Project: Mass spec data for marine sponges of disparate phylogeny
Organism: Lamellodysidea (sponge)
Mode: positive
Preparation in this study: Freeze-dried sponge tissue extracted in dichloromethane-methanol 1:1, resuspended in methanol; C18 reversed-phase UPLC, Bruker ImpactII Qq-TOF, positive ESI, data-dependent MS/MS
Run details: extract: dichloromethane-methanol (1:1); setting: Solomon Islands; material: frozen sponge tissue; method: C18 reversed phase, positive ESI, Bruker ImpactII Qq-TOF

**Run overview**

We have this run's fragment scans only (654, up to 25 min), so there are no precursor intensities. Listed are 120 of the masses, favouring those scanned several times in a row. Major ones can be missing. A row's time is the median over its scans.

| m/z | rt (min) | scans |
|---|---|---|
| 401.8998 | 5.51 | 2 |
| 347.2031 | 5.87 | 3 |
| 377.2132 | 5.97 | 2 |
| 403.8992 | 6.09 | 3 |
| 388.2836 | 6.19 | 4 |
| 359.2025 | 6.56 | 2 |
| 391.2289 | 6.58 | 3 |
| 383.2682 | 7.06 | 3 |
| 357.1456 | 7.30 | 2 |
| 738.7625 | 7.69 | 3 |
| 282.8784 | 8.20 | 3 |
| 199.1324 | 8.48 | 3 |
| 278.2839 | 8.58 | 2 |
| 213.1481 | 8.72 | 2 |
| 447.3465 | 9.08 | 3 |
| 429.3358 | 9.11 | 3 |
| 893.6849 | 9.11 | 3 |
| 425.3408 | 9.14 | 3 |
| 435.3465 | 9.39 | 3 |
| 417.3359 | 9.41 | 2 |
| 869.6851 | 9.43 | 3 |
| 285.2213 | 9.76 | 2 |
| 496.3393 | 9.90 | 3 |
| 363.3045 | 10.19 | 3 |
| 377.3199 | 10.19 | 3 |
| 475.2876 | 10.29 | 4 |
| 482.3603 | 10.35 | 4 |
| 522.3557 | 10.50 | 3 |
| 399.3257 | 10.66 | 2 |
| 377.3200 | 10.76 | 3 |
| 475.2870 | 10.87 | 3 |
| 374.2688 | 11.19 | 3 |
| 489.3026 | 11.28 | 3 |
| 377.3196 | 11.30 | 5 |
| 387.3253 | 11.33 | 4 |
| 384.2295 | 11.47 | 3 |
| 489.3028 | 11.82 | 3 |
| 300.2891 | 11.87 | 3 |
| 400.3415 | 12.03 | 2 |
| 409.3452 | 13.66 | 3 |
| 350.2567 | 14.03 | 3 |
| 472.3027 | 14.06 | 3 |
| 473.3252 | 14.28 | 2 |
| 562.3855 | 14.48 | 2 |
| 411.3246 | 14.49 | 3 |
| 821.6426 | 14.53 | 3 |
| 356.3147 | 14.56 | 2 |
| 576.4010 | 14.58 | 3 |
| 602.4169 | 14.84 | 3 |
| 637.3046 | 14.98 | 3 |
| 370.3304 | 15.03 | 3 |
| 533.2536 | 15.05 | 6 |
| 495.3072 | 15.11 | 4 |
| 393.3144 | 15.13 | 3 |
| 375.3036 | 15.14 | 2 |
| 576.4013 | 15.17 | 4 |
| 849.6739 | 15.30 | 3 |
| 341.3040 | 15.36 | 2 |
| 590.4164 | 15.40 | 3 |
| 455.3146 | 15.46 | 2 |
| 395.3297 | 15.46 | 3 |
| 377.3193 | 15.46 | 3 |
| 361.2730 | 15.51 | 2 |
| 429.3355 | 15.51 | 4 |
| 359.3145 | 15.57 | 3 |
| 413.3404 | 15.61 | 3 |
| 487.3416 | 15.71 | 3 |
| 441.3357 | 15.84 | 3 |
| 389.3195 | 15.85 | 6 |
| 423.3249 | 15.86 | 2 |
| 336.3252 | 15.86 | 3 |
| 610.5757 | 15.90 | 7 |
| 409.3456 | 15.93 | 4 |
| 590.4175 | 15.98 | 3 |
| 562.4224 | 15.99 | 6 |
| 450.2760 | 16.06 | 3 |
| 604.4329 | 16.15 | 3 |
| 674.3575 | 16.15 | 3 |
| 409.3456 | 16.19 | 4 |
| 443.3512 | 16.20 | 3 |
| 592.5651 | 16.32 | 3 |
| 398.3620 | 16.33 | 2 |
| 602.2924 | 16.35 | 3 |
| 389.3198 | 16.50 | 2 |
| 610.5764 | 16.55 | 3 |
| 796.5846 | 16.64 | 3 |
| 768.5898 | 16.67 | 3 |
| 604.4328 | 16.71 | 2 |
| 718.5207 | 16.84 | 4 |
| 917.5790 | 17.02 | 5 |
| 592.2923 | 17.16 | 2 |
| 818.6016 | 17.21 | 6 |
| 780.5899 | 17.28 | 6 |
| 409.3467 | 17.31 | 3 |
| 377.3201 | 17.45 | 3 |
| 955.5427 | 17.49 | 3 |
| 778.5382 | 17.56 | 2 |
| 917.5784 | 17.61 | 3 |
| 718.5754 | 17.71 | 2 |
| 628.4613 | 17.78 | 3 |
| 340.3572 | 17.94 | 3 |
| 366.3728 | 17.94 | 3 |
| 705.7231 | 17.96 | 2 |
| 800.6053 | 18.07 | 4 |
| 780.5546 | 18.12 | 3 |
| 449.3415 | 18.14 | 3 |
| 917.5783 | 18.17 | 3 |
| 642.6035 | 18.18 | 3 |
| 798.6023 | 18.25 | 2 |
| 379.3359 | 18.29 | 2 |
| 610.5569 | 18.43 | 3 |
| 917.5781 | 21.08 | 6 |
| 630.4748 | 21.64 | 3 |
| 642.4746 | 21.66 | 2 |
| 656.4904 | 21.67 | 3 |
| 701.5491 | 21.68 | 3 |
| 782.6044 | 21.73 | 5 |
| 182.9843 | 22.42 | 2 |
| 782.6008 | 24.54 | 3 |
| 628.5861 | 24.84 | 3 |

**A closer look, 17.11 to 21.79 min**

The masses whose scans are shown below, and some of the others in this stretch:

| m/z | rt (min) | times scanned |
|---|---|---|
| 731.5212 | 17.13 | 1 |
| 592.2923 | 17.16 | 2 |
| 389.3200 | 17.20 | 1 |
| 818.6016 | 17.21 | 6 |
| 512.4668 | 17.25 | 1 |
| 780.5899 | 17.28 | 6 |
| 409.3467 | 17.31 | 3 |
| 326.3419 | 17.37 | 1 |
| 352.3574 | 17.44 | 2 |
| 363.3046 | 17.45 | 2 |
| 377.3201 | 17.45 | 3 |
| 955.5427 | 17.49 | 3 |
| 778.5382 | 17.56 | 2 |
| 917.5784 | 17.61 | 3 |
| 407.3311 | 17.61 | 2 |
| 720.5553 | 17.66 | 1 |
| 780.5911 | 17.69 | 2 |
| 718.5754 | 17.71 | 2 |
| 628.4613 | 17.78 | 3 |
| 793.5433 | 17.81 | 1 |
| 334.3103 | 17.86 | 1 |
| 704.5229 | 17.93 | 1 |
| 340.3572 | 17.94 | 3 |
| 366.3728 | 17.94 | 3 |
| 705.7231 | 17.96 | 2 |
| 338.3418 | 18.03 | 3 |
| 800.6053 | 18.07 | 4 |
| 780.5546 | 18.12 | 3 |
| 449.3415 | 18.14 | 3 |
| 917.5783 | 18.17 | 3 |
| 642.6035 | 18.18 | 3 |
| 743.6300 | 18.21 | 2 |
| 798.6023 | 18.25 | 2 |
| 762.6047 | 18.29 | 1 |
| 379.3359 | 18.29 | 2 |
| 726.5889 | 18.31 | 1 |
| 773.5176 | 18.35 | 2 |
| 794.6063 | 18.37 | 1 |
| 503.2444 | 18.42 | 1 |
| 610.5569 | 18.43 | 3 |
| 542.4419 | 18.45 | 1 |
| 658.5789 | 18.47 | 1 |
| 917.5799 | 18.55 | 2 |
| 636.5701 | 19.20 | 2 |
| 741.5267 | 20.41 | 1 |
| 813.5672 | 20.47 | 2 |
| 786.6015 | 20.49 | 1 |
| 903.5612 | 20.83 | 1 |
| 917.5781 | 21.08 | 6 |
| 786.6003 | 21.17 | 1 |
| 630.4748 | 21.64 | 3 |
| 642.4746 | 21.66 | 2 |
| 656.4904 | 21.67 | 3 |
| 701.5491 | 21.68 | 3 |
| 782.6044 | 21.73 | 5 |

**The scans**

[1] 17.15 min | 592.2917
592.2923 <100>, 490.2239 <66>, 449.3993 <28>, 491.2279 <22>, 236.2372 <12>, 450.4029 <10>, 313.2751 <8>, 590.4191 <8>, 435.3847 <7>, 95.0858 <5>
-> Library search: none. No formula scored well. By mass alone: 95.0858 C7H11+.

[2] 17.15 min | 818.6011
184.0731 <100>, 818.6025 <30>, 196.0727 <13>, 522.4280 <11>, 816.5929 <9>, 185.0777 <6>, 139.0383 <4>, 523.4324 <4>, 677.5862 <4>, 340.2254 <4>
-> ether phosphatidylcholine; PC O-40:7; C48H84NO7P; [M+H]+.
Fragment ions:
- 818.6025: precursor
- 196.0727: C6H15NO4P+
- 184.0731: C5H15NO4P+
- 139.0383: C7H7O3+

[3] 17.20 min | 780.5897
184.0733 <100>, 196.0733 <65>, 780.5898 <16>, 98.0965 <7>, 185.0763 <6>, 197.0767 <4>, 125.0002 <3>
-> Best ion formula, uncertain: C45H83NO7P+. Estimated probability 0.89.
Fragment ions:
- 780.5898: precursor
- 196.0733: C6H15NO4P+
- 184.0733: C5H15NO4P+
- 98.0965: C6H12N+

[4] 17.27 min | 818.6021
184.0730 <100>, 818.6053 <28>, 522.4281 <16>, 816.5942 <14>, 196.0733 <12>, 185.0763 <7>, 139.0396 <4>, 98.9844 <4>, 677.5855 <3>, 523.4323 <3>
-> Level 3: PC O-40:7 | C48H84NO7P | [M+H]+.
Fragment ions:
- 818.6053: precursor
- 196.0733: C6H15NO4P+
- 184.0730: C5H15NO4P+
- 139.0396: C7H7O3+
- 98.9844: H4O4P+

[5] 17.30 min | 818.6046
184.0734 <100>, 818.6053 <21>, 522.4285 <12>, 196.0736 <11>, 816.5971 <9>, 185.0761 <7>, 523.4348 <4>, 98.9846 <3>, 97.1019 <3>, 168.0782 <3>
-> Level 3: PC O-40:7 | C48H84NO7P | [M+H]+.
Fragment ions:
- 818.6053: precursor
- 196.0736: C6H15NO4P+
- 184.0734: C5H15NO4P+

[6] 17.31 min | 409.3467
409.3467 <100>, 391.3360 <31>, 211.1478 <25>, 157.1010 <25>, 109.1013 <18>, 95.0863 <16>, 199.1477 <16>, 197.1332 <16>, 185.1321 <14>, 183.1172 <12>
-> Best ion formula, uncertain: C29H45O+. Estimated probability 0.81.
Fragment ions:
- 409.3467: precursor
- 391.3360: C29H43+ loss of H2O
- 211.1478: C16H19+
- 199.1477: C15H19+
- 197.1332: C15H17+
- 185.1321: C14H17+
- 183.1172: C14H15+
- 157.1010: C12H13+
- 109.1013: C8H13+
- 95.0863: C7H11+

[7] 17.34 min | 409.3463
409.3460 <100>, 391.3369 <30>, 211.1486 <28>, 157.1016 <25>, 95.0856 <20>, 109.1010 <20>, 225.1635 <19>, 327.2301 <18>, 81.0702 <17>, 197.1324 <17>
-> Best ion formula, uncertain: C29H45O+. Estimated probability 0.81.
Fragment ions:
- 409.3460: precursor
- 391.3369: C29H43+ loss of H2O
- 225.1635: C17H21+
- 211.1486: C16H19+
- 197.1324: C15H17+
- 157.1016: C12H13+
- 109.1010: C8H13+
- 95.0856: C7H11+
- 81.0702: C6H9+

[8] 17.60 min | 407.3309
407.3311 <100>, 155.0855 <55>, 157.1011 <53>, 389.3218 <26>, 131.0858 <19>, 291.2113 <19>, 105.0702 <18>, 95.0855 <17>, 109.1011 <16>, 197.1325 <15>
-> The ion is C29H43O+. Estimated probability 0.93.
Fragment ions:
- 407.3311: precursor
- 389.3218: C29H41+ loss of H2O
- 291.2113: C22H27+
- 197.1325: C15H17+
- 157.1011: C12H13+
- 155.0855: C12H11+
- 131.0858: C10H11+
- 109.1011: C8H13+
- 105.0702: C8H9+
- 95.0855: C7H11+

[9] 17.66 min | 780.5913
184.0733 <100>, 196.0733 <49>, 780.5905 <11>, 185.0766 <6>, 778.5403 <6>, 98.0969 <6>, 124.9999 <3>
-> Best ion formula, uncertain: C45H83NO7P+. Estimated probability 0.89. Class: Glycerophospholipids.
Fragment ions:
- 780.5905: precursor
- 196.0733: C6H15NO4P+
- 184.0733: C5H15NO4P+
- 98.0969: C6H12N+

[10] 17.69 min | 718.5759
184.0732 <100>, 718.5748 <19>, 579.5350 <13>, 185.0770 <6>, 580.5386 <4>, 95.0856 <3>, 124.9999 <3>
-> Lipid: PC O-32:1 (C40H80NO7P, [M+H]+).
Fragment ions:
- 718.5748: precursor
- 579.5350: C37H71O4+
- 184.0732: C5H15NO4P+

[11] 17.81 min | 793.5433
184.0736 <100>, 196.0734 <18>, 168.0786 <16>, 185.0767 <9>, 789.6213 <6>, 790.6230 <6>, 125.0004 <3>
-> Best ion formula, uncertain: C42H79N2NaO8P+. This ion alone may not settle the call. Estimated probability 0.73.

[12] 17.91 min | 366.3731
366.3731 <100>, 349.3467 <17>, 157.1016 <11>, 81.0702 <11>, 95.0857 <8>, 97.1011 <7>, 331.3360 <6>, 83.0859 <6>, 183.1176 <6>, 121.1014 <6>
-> The ion is C24H48NO+. Estimated probability 0.97.
Fragment ions:
- 366.3731: precursor
- 349.3467: C24H45O+ loss of NH3
- 331.3360: C24H43+ loss of H2O + NH3
- 121.1014: C9H13+
- 97.1011: C7H13+
- 95.0857: C7H11+
- 83.0859: C6H11+
- 81.0702: C6H9+

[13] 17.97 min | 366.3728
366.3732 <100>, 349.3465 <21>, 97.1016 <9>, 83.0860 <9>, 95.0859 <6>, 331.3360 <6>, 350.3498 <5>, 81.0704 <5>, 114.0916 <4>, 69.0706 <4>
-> The ion is C24H48NO+. Estimated probability 1.00. Class: Fatty Acyls.
Fragment ions:
- 366.3732: precursor
- 349.3465: C24H45O+ loss of NH3
- 331.3360: C24H43+ loss of H2O + NH3
- 114.0916: C6H12NO+
- 97.1016: C7H13+
- 95.0859: C7H11+
- 83.0860: C6H11+
- 81.0704: C6H9+
- 69.0706: C5H9+

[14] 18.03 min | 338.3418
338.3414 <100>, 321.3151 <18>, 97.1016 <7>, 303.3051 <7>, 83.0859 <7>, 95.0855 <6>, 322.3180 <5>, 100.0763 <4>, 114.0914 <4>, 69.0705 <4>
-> The ion is C22H44NO+. Estimated probability 1.00. Class: Fatty Acyls.
Fragment ions:
- 338.3414: precursor
- 321.3151: C22H41O+ loss of NH3
- 303.3051: C22H39+ loss of H2O + NH3
- 114.0914: C6H12NO+
- 100.0763: C5H10NO+
- 97.1016: C7H13+
- 95.0855: C7H11+
- 83.0859: C6H11+
- 69.0705: C5H9+

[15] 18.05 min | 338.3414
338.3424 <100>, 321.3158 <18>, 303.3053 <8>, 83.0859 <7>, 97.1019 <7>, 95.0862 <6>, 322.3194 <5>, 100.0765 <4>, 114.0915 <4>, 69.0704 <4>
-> C22H44NO+; most likely C22H43NO as [M+H]+. No structure assigned. Estimated probability 0.98. Class: Fatty Acyls.
Fragment ions:
- 338.3424: precursor
- 321.3158: C22H41O+ loss of NH3
- 303.3053: C22H39+ loss of H2O + NH3
- 114.0915: C6H12NO+
- 100.0765: C5H10NO+
- 97.1019: C7H13+
- 95.0862: C7H11+
- 83.0859: C6H11+
- 69.0704: C5H9+

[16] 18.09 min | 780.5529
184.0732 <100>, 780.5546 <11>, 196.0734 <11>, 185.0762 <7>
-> Level 3: PC 36:5 | C44H78NO8P | [M+H]+. Only the total of carbons and double bonds is known.
Fragment ions:
- 780.5546: precursor
- 196.0734: C6H15NO4P+
- 184.0732: C5H15NO4P+

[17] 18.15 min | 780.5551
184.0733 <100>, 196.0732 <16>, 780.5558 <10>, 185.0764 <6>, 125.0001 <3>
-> Fragments are those of a phosphatidylcholine. Mass fits PC 36:5, C44H78NO8P, as [M+H]+.
Fragment ions:
- 780.5558: precursor
- 196.0732: C6H15NO4P+
- 184.0733: C5H15NO4P+

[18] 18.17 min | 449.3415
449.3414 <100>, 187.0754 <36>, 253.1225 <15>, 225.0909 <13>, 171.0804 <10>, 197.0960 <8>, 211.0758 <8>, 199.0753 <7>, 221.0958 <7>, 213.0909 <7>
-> Best ion formula, uncertain: C31H45O2+. Estimated probability 0.88.
Fragment ions:
- 449.3414: precursor
- 253.1225: C17H17O2+
- 225.0909: C15H13O2+
- 221.0958: C16H13O+
- 213.0909: C14H13O2+
- 211.0758: C14H11O2+
- 199.0753: C13H11O2+
- 197.0960: C14H13O+
- 187.0754: C12H11O2+
- 171.0804: C12H11O+

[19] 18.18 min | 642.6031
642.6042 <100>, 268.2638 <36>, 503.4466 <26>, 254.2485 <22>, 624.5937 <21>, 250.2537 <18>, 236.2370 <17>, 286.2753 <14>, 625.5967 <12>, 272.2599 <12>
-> C39H80NO5+; most likely C39H79NO5 as [M+H]+. No structure assigned. Estimated probability 0.94. Class: Sphingolipids.
Fragment ions:
- 642.6042: precursor
- 624.5937: C39H78NO4+ loss of H2O
- 268.2638: C17H34NO+
- 254.2485: C16H32NO+
- 250.2537: C17H32N+
- 236.2370: C16H30N+

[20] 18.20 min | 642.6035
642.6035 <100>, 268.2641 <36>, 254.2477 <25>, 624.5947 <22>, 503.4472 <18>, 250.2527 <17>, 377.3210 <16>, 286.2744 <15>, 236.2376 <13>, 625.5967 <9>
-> C39H80NO5+; most likely C39H79NO5 as [M+H]+. No structure assigned. Estimated probability 0.93.
Fragment ions:
- 642.6035: precursor
- 624.5947: C39H78NO4+ loss of H2O
- 286.2744: C17H36NO2+
- 268.2641: C17H34NO+
- 254.2477: C16H32NO+
- 250.2527: C17H32N+
- 236.2376: C16H30N+

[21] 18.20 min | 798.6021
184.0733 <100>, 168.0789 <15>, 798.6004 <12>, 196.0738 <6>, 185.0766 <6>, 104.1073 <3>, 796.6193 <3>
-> Best ion formula, uncertain: C45H85NO8P+. Estimated probability 0.89. Class: Glycerophospholipids.
Fragment ions:
- 798.6004: precursor
- 196.0738: C6H15NO4P+
- 184.0733: C5H15NO4P+
- 168.0789: C5H15NO3P+

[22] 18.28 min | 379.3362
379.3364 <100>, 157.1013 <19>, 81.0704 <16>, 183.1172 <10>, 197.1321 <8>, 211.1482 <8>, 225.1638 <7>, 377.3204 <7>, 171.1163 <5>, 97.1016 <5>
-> The ion is C28H43+. Estimated probability 0.92. Class: Steroids and steroid derivatives.
Fragment ions:
- 379.3364: precursor
- 225.1638: C17H21+
- 211.1482: C16H19+
- 197.1321: C15H17+
- 183.1172: C14H15+
- 171.1163: C13H15+
- 157.1013: C12H13+
- 97.1016: C7H13+
- 81.0704: C6H9+

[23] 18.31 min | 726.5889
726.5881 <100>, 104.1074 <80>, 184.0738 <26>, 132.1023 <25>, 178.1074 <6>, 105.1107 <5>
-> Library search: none. No formula scored well. By mass alone: 132.1023 C6H14NO2+, 104.1074 C5H14NO+. Commonly read as 104.1074 (choline), though other structures fit.

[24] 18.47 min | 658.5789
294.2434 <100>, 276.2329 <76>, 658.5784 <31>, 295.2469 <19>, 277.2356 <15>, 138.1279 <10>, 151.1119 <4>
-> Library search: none. Formula candidates: C39H80NO4S+ 0.09. By mass alone: 138.1279 C9H16N+.

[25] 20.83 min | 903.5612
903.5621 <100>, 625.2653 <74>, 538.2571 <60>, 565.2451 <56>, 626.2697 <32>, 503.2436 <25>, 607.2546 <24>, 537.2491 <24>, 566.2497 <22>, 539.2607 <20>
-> Best ion formula, uncertain: C55H75N4O7+. This spectrum alone may not be enough to confirm it. Estimated probability 0.67.
Structure candidates for C55H74N4O7 [M+H]+, most likely first:
- C=Cc1c(C)c2cc3nc(c4c5nc(cc6[nH]c(cc1[nH]2)c(C)c6CC)C(C)=C5C(=O)OC4(O)C(=O)OC)C(CCC(=O)OCC=C(C)CCCC(C)CCCC(C)CCCC(C)C)C3C: 0.11
- something else: 0.89
Fragment ions:
- 903.5621: precursor
- 625.2653: C35H37N4O7+
- 607.2546: C35H35N4O6+
- 565.2451: C33H33N4O5+
- 538.2571: C34H36NO5+
- 537.2491: C32H33N4O4+

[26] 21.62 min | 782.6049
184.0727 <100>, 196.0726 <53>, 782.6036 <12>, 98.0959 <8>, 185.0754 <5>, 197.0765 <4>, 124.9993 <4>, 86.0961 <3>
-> Best ion formula, uncertain: C45H85NO7P+. Estimated probability 0.85.
Fragment ions:
- 782.6036: precursor
- 196.0726: C6H15NO4P+
- 184.0727: C5H15NO4P+
- 98.0959: C6H12N+

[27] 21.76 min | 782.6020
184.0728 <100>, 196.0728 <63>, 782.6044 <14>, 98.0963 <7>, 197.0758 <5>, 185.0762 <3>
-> Best ion formula, uncertain: C45H85NO7P+. Estimated probability 0.85.
Fragment ions:
- 782.6044: precursor
- 196.0728: C6H15NO4P+
- 184.0728: C5H15NO4P+
- 98.0963: C6H12N+

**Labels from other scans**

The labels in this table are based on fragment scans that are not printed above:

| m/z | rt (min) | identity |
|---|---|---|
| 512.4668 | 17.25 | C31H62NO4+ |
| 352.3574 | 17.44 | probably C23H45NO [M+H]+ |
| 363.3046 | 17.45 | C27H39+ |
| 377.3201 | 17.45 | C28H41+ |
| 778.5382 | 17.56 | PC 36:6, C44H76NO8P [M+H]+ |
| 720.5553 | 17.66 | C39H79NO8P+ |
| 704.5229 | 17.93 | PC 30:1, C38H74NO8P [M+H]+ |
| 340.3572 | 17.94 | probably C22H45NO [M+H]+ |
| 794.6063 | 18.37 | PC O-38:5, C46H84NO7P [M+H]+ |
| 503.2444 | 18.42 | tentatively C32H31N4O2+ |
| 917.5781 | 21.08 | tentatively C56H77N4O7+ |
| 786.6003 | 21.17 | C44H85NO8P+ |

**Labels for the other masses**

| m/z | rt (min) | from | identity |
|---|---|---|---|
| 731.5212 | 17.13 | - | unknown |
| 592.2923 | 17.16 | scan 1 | unknown |
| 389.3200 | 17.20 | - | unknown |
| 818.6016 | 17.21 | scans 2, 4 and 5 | PC O-40:7, C48H84NO7P [M+H]+ |
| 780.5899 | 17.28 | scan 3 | tentatively C45H83NO7P+ |
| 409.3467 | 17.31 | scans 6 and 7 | tentatively C29H45O+ |
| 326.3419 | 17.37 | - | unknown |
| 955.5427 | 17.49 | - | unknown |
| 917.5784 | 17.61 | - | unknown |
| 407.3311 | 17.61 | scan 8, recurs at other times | C29H43O+ (perhaps background, or a peak's tail) |
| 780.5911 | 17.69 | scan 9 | tentatively C45H83NO7P+ |
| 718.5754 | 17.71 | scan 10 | PC O-32:1, C40H80NO7P [M+H]+ |
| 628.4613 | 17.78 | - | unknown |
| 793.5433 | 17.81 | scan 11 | tentatively C42H79N2NaO8P+ |
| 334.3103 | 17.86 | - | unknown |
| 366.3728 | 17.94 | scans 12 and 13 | C24H48NO+ |
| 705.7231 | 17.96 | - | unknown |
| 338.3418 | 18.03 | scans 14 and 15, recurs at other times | probably C22H43NO [M+H]+ (perhaps background, or a peak's tail) |
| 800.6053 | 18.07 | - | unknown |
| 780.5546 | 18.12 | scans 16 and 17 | PC 36:5, C44H78NO8P [M+H]+ |
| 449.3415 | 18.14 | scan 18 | tentatively C31H45O2+ |
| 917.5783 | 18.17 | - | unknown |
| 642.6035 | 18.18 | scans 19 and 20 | probably C39H79NO5 [M+H]+ |
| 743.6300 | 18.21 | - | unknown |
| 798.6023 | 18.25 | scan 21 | tentatively C45H85NO8P+ |
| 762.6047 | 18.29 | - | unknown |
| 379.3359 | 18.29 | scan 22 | C28H43+ |
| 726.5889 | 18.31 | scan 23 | unknown |
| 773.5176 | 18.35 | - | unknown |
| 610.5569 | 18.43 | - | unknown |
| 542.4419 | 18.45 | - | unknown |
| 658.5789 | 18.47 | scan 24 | unknown |
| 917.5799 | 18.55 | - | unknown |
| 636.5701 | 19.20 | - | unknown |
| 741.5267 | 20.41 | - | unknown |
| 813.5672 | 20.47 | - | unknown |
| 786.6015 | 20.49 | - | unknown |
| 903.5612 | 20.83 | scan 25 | tentatively C55H75N4O7+ |
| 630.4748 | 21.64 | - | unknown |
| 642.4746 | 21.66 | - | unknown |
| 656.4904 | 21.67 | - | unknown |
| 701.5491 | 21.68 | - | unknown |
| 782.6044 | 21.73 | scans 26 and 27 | tentatively C45H85NO7P+ |